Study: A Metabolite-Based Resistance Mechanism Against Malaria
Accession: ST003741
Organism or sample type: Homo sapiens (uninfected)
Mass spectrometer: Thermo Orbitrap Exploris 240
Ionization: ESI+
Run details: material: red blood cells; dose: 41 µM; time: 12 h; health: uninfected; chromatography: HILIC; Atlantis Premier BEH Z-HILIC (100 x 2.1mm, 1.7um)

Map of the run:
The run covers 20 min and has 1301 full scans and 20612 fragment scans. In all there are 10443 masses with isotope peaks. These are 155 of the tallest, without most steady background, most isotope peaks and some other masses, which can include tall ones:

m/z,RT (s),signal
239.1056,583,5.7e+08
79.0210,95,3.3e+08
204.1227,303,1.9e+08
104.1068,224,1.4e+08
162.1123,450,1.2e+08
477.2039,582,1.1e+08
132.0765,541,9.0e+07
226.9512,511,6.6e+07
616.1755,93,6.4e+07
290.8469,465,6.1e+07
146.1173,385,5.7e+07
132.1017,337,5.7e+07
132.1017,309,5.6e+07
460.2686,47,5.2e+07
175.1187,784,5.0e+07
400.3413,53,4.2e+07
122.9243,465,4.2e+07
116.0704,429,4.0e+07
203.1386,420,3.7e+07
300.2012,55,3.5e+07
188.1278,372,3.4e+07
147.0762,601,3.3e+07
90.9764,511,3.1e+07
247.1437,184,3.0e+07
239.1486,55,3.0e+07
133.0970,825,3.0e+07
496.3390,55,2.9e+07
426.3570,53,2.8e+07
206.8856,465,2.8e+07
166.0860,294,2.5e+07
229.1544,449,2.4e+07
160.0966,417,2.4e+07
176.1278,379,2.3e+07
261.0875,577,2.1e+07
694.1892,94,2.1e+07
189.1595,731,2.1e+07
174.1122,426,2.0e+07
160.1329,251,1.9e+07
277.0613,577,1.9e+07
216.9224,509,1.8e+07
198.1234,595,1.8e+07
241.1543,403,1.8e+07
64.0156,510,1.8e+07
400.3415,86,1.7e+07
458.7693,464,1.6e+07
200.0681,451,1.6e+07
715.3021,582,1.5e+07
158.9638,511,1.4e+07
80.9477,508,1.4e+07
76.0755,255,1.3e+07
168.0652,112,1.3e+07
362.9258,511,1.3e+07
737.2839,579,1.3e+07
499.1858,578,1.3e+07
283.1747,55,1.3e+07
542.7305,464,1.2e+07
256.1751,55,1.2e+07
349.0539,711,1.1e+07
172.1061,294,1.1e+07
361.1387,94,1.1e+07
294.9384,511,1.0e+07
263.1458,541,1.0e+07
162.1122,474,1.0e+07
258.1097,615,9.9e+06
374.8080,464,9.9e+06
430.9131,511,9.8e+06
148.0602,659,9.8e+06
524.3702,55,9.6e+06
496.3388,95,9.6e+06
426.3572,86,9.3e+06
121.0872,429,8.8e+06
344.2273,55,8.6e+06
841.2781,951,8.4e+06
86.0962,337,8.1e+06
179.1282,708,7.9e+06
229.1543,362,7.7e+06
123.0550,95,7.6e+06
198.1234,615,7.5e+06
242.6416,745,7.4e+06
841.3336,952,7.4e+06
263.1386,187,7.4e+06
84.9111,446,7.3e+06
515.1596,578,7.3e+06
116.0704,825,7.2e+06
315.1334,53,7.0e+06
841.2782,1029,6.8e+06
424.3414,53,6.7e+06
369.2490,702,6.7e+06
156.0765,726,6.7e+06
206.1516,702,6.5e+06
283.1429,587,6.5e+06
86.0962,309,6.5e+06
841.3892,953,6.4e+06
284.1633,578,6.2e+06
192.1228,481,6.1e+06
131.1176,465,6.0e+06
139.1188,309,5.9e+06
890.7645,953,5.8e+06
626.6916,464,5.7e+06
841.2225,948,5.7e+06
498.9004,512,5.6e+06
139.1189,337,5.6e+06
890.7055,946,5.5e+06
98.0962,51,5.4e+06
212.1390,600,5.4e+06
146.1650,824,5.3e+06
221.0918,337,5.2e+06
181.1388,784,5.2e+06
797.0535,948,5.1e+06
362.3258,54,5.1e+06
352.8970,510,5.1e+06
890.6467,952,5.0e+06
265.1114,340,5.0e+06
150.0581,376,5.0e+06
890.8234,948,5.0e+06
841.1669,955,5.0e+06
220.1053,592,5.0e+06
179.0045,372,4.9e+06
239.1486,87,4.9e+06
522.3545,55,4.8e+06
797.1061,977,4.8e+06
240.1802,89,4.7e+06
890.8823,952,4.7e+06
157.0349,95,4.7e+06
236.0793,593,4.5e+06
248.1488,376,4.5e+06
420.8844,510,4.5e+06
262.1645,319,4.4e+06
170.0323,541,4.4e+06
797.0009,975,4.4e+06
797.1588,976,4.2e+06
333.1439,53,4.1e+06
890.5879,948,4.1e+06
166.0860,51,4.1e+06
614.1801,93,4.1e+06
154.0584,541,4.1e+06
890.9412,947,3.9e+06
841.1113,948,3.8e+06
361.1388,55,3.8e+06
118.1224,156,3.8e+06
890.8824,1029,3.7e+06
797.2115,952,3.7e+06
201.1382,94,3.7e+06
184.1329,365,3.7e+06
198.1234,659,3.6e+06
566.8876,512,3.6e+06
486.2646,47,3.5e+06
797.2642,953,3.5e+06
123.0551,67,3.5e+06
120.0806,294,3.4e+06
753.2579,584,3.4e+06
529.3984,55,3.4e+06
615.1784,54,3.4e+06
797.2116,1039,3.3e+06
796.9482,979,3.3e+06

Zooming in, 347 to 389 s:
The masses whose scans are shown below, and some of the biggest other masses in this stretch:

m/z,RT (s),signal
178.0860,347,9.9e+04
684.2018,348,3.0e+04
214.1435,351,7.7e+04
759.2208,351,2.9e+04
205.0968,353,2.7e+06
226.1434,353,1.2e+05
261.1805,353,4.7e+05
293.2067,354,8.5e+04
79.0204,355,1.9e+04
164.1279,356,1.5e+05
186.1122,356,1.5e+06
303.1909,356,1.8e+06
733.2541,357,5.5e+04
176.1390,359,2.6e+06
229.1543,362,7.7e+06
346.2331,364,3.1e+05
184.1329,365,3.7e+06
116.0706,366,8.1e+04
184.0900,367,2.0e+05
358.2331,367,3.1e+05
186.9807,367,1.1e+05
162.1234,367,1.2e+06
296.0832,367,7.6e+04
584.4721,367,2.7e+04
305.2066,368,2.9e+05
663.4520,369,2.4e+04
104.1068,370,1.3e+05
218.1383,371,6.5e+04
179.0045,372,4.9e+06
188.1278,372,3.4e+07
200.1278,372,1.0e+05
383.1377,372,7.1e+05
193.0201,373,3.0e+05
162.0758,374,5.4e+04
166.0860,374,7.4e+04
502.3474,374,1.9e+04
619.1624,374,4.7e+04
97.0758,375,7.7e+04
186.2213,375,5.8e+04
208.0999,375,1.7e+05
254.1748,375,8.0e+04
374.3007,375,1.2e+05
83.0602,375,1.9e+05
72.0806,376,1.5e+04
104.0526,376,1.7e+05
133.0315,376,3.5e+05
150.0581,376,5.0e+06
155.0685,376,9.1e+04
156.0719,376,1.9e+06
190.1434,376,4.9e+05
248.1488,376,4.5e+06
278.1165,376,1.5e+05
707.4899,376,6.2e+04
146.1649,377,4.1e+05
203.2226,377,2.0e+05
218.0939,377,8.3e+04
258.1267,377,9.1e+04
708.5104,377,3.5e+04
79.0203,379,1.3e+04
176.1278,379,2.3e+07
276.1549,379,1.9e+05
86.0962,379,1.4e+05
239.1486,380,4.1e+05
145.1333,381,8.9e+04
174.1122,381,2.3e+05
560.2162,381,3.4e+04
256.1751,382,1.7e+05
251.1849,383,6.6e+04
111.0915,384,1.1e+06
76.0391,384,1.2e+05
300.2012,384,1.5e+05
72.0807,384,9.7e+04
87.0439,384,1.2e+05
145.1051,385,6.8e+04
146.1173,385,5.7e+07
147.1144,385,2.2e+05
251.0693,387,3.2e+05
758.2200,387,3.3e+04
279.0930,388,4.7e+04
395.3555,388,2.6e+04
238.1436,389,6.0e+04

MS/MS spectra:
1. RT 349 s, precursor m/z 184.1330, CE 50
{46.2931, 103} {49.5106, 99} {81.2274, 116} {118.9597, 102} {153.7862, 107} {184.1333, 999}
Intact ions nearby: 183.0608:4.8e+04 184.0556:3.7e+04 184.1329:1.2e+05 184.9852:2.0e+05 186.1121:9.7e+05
Tentative composition C10H18NO2+. A better scan would help confirm this.

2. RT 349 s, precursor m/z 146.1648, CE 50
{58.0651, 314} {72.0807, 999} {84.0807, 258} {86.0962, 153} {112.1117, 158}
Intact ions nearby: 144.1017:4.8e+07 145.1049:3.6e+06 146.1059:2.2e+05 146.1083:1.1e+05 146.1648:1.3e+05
Assigned product ions: 86.0962 C5H12N+, 72.0807 C4H10N+, 58.0651 C3H8N+. Likely spermidine, NCCCCNCCCN or a close isomer (C7H19N3, [M+H]+). Class: Organonitrogen compounds. The spectrum may be mixed.
Chance of each structure for C7H19N3 [M+H]+: 43% spermidine, NCCCCNCCCN | 57% none of these

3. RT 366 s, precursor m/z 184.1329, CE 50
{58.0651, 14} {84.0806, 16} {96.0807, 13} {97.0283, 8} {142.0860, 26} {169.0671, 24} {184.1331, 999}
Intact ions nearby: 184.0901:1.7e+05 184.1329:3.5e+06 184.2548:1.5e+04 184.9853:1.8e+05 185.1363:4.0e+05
Assigned ions: 142.0860 C7H12NO2+, 84.0806 C5H10N+, 58.0651 C3H8N+. Composition C10H18NO2+; not identified further.

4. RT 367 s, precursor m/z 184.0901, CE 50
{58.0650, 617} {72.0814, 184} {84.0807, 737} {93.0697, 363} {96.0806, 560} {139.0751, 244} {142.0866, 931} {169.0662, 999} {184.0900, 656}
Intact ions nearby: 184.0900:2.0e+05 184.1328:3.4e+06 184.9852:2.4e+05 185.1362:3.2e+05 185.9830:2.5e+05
Fragment formulas: 84.0807 C5H10N+, 58.0650 C3H8N+. Composition C8H14N3S+; not identified further.

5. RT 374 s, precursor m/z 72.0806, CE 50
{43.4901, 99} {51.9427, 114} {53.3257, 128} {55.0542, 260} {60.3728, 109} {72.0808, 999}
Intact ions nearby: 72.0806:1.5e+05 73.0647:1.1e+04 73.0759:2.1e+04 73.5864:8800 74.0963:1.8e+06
Composition C4H10N+; not identified further. A better scan would help confirm this.

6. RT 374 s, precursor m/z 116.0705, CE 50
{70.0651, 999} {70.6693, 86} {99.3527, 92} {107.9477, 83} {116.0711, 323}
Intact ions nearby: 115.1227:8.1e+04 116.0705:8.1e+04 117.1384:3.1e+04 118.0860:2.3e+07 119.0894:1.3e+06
Likely Proline, O=C(O)C1CCCN1 (C5H9NO2, [M+H]+). Class: Carboxylic acids and derivatives. A better scan would help confirm this.
Chance of each structure for C5H9NO2 [M+H]+: 89% Proline, O=C(O)C1CCCN1 | 11% none of these

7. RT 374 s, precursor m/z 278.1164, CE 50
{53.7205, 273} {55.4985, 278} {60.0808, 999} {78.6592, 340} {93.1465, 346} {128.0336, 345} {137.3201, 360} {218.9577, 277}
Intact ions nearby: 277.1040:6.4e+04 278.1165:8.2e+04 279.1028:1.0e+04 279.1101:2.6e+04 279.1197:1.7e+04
Tentative composition C10H20N3O4S+. A better scan would help confirm this. Some main peaks are unassigned, so the spectrum may be mixed.

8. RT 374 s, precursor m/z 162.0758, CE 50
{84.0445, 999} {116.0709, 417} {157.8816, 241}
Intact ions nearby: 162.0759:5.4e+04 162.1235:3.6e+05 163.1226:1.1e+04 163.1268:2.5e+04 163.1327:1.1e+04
C6H12NO4+; most likely C6H11NO4 as [M+H]+. No structure assigned. The spectrum may be mixed.
Chance of each structure for C6H11NO4 [M+H]+: 43% Glutamic acid gamma methyl ester, COC(=O)CCC(N)C(=O)O | 6% methyl glutamate, COC(=O)C(N)CCC(=O)O | 6% 3-aminoadipic acid, NC(CCC(=O)O)CC(=O)O | 45% none of these

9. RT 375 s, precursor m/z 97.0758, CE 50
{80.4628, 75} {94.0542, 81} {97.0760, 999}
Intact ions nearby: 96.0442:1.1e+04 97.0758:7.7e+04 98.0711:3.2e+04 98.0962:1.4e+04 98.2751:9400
Composition C5H9N2+; not identified further. A better scan would help confirm this.

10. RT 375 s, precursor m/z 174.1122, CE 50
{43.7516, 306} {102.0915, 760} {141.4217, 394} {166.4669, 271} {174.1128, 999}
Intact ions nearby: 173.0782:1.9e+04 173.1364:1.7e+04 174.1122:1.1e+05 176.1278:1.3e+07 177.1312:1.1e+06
Composition C8H16NO3+; not identified further. A better scan would help confirm this.

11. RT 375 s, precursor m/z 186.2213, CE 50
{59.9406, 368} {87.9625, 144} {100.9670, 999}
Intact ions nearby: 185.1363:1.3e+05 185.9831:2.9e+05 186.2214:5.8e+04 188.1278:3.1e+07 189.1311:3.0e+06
Tentative composition C12H28N+. Some main peaks are unassigned, so the spectrum may be mixed. The spectrum may be mixed.

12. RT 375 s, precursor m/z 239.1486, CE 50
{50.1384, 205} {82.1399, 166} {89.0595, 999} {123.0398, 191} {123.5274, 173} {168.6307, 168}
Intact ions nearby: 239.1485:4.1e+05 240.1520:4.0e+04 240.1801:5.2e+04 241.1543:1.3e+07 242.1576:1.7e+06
C10H23O6+; most likely C10H22O6 as [M+H]+. No structure assigned. A better scan would help confirm this.
Chance of each structure for C10H22O6 [M+H]+: 42% pentaethylene glycol, OCCOCCOCCOCCOCCO | 58% none of these

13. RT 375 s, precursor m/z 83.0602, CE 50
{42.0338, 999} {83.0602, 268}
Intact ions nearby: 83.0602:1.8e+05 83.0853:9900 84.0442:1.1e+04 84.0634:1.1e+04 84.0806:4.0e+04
Composition C4H7N2+; not identified further. A better scan would help confirm this.

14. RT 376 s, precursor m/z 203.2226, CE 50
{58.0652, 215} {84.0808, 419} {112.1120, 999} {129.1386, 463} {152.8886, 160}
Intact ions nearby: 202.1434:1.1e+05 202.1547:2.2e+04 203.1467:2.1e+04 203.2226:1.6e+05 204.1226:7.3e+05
Assigned ions: 129.1386 C7H17N2+, 84.0808 C5H10N+, 58.0652 C3H8N+. Spermine, NCCCNCCCCNCCCN; C10H26N4, [M+H]+. No standard was run. Some main peaks are unassigned, so the spectrum may be mixed.

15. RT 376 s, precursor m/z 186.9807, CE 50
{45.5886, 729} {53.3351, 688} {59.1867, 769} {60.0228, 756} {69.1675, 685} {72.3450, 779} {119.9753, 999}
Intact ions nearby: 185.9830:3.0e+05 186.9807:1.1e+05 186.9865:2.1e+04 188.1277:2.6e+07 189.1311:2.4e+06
Reads as inorganic or metal-containing ion. A better scan would help confirm this.

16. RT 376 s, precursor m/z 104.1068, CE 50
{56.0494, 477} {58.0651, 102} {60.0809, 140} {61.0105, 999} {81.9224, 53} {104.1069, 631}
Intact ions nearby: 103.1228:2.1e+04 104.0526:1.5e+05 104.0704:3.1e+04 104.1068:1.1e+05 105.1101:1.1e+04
Assigned product ions: 60.0809 C3H10N+, 56.0494 C3H6N+. Composition C5H14NO+; not identified further. The spectrum may be mixed.

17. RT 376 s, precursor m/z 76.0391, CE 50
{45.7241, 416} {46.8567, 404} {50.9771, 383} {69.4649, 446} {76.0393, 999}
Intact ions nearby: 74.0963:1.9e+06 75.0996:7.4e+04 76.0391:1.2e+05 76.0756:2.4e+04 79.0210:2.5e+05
Tentative composition C2H6NO2+. A better scan would help confirm this. Some main peaks are unassigned, so the spectrum may be mixed.

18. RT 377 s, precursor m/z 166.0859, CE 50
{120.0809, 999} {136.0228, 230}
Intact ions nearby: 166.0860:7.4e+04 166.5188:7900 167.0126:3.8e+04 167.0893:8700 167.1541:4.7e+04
C9H12NO2+; most likely C9H11NO2 as [M+H]+. No structure assigned. A better scan would help confirm this.
Chance of each structure for C9H11NO2 [M+H]+: 13% Phenylalanine, NC(Cc1ccccc1)C(=O)O | 87% none of these

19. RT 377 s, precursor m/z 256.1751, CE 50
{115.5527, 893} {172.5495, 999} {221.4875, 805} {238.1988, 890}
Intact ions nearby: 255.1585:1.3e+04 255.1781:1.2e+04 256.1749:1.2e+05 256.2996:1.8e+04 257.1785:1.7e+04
Composition C10H26NO6+; not identified further. Another ion of the same compound would help confirm this. Some main peaks are unassigned, so the spectrum may be mixed.

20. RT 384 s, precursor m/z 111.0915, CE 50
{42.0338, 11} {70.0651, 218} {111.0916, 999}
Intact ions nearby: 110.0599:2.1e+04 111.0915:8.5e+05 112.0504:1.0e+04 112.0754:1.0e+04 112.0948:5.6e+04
Composition C6H11N2+; not identified further. A better scan would help confirm this.

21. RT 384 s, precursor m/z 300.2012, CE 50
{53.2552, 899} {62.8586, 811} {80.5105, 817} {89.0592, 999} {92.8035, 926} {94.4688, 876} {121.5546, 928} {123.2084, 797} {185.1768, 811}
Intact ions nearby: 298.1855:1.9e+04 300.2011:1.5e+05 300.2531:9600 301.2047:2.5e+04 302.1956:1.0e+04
Tentative composition C12H30NO7+. A better scan would help confirm this. Some main peaks are unassigned, so the spectrum may be mixed.

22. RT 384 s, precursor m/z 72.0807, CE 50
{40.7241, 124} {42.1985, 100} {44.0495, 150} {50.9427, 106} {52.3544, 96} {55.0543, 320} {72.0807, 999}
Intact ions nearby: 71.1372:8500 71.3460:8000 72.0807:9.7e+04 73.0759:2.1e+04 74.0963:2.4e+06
C4H10N+; most likely C4H9N as [M+H]+. No structure assigned.
Chance of each structure: 22% Pyrrolidine, C1CCNC1 as [M+H]+ | 3% 1-aminobutan-2-ol, CCC(O)CN as [M+H-H2O]+ | 75% none of these

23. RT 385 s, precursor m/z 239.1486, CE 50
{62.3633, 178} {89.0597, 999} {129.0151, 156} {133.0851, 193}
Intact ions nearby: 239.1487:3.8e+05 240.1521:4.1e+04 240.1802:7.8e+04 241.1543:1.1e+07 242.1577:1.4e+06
Assigned product ions: 133.0851 C6H13O3+, 89.0597 C4H9O2+. C10H23O6+; most likely C10H22O6 as [M+H]+. No structure assigned.
Chance of each structure for C10H22O6 [M+H]+: 46% pentaethylene glycol, OCCOCCOCCOCCOCCO | 54% none of these

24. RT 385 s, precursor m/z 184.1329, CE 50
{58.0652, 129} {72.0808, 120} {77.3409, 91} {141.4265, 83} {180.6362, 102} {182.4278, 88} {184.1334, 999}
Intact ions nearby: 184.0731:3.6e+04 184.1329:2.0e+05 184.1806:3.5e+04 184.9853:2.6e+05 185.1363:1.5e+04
Fragment formulas: 72.0808 C4H10N+, 58.0652 C3H8N+. C10H18NO2+; most likely C10H17NO2 as [M+H]+. No structure assigned.

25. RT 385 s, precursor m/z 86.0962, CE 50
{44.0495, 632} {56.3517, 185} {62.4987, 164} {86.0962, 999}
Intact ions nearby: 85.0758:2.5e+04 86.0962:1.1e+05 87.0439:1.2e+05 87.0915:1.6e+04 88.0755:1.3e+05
C5H12N+; most likely C5H11N as [M+H]+. No structure assigned. A better scan would help confirm this.
Chance of each structure for C5H11N [M+H]+: 33% Piperidine, C1CCNCC1 | 3% Cyclopentylamine, NC1CCCC1 | 3% 3-methylbut-3-en-2-amine, C=C(C)C(C)N | 61% none of these

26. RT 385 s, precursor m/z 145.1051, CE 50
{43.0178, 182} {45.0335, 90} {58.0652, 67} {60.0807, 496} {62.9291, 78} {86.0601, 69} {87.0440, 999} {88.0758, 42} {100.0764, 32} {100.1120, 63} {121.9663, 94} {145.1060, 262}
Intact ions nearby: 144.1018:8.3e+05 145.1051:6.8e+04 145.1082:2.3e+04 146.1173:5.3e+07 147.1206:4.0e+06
Tentative composition C7H14NO2+. The selected precursor is its M+1 isotope peak. The spectrum may be mixed.

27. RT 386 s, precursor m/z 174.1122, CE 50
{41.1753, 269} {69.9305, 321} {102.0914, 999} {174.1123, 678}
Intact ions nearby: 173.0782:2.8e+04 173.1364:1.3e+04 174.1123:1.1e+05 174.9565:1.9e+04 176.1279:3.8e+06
Composition C8H16NO3+; not identified further. A better scan would help confirm this.

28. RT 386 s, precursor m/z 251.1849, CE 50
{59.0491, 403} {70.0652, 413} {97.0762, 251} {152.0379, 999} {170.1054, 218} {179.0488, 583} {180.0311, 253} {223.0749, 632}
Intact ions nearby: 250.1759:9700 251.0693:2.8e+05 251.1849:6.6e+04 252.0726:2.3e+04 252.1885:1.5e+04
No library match. No confident formula. Low-mass fragments fit 97.0762 C5H9N2+, 70.0652 C4H8N+, 59.0491 C3H7O+. Often a marker: 70.0652 (proline immonium); isomers are possible. The spectrum may be mixed.

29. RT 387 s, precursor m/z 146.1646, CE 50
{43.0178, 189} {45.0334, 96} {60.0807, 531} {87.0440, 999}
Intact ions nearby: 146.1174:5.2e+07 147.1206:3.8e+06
Composition C7H20N3+; not identified further. The spectrum may be mixed.

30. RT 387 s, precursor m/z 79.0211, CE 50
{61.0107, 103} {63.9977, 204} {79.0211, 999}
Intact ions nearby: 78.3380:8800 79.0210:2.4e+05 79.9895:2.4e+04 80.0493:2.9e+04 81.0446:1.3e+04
Dimethyl sulfoxide, C[S+](C)[O-]; C2H6OS, [M+H]+. No standard was run.
Chance of each structure for C2H6OS [M+H]+: 90% Dimethyl sulfoxide, C[S+](C)[O-] | 10% none of these

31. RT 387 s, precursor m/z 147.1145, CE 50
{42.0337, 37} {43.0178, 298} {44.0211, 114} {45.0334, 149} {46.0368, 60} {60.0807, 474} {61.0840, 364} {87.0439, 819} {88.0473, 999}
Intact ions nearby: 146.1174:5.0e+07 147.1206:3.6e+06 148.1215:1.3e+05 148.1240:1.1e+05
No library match. No confident formula. Low-mass fragments fit 87.0439 C4H7O2+, 60.0807 C3H10N+, 45.0334 C2H5O+, 43.0178 C2H3O+. The spectrum may be mixed.

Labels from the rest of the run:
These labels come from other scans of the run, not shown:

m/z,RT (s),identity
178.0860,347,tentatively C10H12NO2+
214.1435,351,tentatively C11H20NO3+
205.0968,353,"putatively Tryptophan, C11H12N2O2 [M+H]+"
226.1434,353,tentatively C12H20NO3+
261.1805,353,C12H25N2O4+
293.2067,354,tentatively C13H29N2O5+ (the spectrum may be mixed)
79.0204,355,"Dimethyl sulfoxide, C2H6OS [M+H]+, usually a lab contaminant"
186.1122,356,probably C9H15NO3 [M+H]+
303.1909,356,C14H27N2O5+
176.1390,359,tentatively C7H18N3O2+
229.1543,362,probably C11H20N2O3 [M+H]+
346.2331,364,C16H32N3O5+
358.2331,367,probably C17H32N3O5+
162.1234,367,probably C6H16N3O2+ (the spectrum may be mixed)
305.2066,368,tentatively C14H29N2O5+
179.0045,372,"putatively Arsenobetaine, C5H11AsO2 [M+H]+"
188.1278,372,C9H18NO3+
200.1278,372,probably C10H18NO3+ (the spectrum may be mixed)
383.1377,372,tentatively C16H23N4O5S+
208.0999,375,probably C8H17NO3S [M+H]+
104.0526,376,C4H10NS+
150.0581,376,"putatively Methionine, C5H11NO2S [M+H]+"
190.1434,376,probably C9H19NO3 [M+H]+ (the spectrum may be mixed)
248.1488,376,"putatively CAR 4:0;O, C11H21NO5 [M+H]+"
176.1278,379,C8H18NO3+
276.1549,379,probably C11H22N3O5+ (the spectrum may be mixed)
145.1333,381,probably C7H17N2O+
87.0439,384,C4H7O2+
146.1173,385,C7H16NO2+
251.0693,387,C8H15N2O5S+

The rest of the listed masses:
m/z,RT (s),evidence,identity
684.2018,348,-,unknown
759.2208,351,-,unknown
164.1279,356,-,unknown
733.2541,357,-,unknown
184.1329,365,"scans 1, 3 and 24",probably C10H17NO2 [M+H]+
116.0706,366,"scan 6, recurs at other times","likely Proline, C5H9NO2 [M+H]+ (perhaps background, or a peak's tail)"
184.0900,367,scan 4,C8H14N3S+
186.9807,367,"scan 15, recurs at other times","probably an inorganic or metal-containing ion (perhaps background, or a peak's tail)"
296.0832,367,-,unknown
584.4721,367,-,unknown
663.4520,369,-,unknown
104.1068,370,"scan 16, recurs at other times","probably C5H14NO+ (the spectrum may be mixed) (perhaps background, or a peak's tail)"
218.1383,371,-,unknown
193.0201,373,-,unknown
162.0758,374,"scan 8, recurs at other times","probably C6H11NO4 [M+H]+ (the spectrum may be mixed) (perhaps background, or a peak's tail)"
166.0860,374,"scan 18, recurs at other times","probably C9H11NO2 [M+H]+ (perhaps background, or a peak's tail)"
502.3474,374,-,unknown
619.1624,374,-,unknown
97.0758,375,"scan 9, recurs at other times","probably C5H9N2+ (perhaps background, or a peak's tail)"
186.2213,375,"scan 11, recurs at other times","tentatively C12H28N+ (the spectrum may be mixed) (perhaps background, or a peak's tail)"
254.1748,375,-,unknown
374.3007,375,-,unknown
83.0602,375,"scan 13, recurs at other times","probably C4H7N2+ (perhaps background, or a peak's tail)"
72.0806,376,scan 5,probably C4H10N+
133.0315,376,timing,probably [M+H-NH3]+ of the molecule that gives 150.0581 (putatively Methionine)
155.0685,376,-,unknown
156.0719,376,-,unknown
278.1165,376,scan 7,tentatively C10H20N3O4S+ (the spectrum may be mixed)
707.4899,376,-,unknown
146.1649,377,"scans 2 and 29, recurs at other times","likely spermidine or an isomer, C7H19N3 [M+H]+ (the spectrum may be mixed) (perhaps background, or a peak's tail)"
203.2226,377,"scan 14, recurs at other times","likely Spermine, C10H26N4 [M+H]+ (the spectrum may be mixed) (perhaps background, or a peak's tail)"
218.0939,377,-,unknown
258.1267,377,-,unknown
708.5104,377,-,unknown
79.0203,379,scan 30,"Dimethyl sulfoxide, C2H6OS [M+H]+, usually a lab contaminant"
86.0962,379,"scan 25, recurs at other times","probably C5H11N [M+H]+ (perhaps background, or a peak's tail)"
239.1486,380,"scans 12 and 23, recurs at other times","probably C10H22O6 [M+H]+ (perhaps background, or a peak's tail)"
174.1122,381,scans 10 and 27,probably C8H16NO3+
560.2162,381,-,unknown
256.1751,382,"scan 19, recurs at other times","probably C10H26NO6+ (the spectrum may be mixed) (perhaps background, or a peak's tail)"
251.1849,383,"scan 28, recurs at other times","unknown (perhaps background, or a peak's tail)"
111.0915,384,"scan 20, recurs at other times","probably C6H11N2+ (perhaps background, or a peak's tail)"
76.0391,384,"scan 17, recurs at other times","tentatively C2H6NO2+ (the spectrum may be mixed) (perhaps background, or a peak's tail)"
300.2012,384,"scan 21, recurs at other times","tentatively C12H30NO7+ (the spectrum may be mixed) (perhaps background, or a peak's tail)"
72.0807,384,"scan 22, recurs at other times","probably C4H9N [M+H]+ (perhaps background, or a peak's tail)"
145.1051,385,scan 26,perhaps an isotope peak of C7H14NO2+
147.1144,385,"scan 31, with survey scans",probably an isotope peak of 146.1173
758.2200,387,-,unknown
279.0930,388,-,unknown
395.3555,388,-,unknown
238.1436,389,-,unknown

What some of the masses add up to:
- At 376 s, 2 masses probably come from one molecule, putatively Methionine (C5H11NO2S): 150.0581 [M+H]+ and 133.0315 [M+H-NH3]+.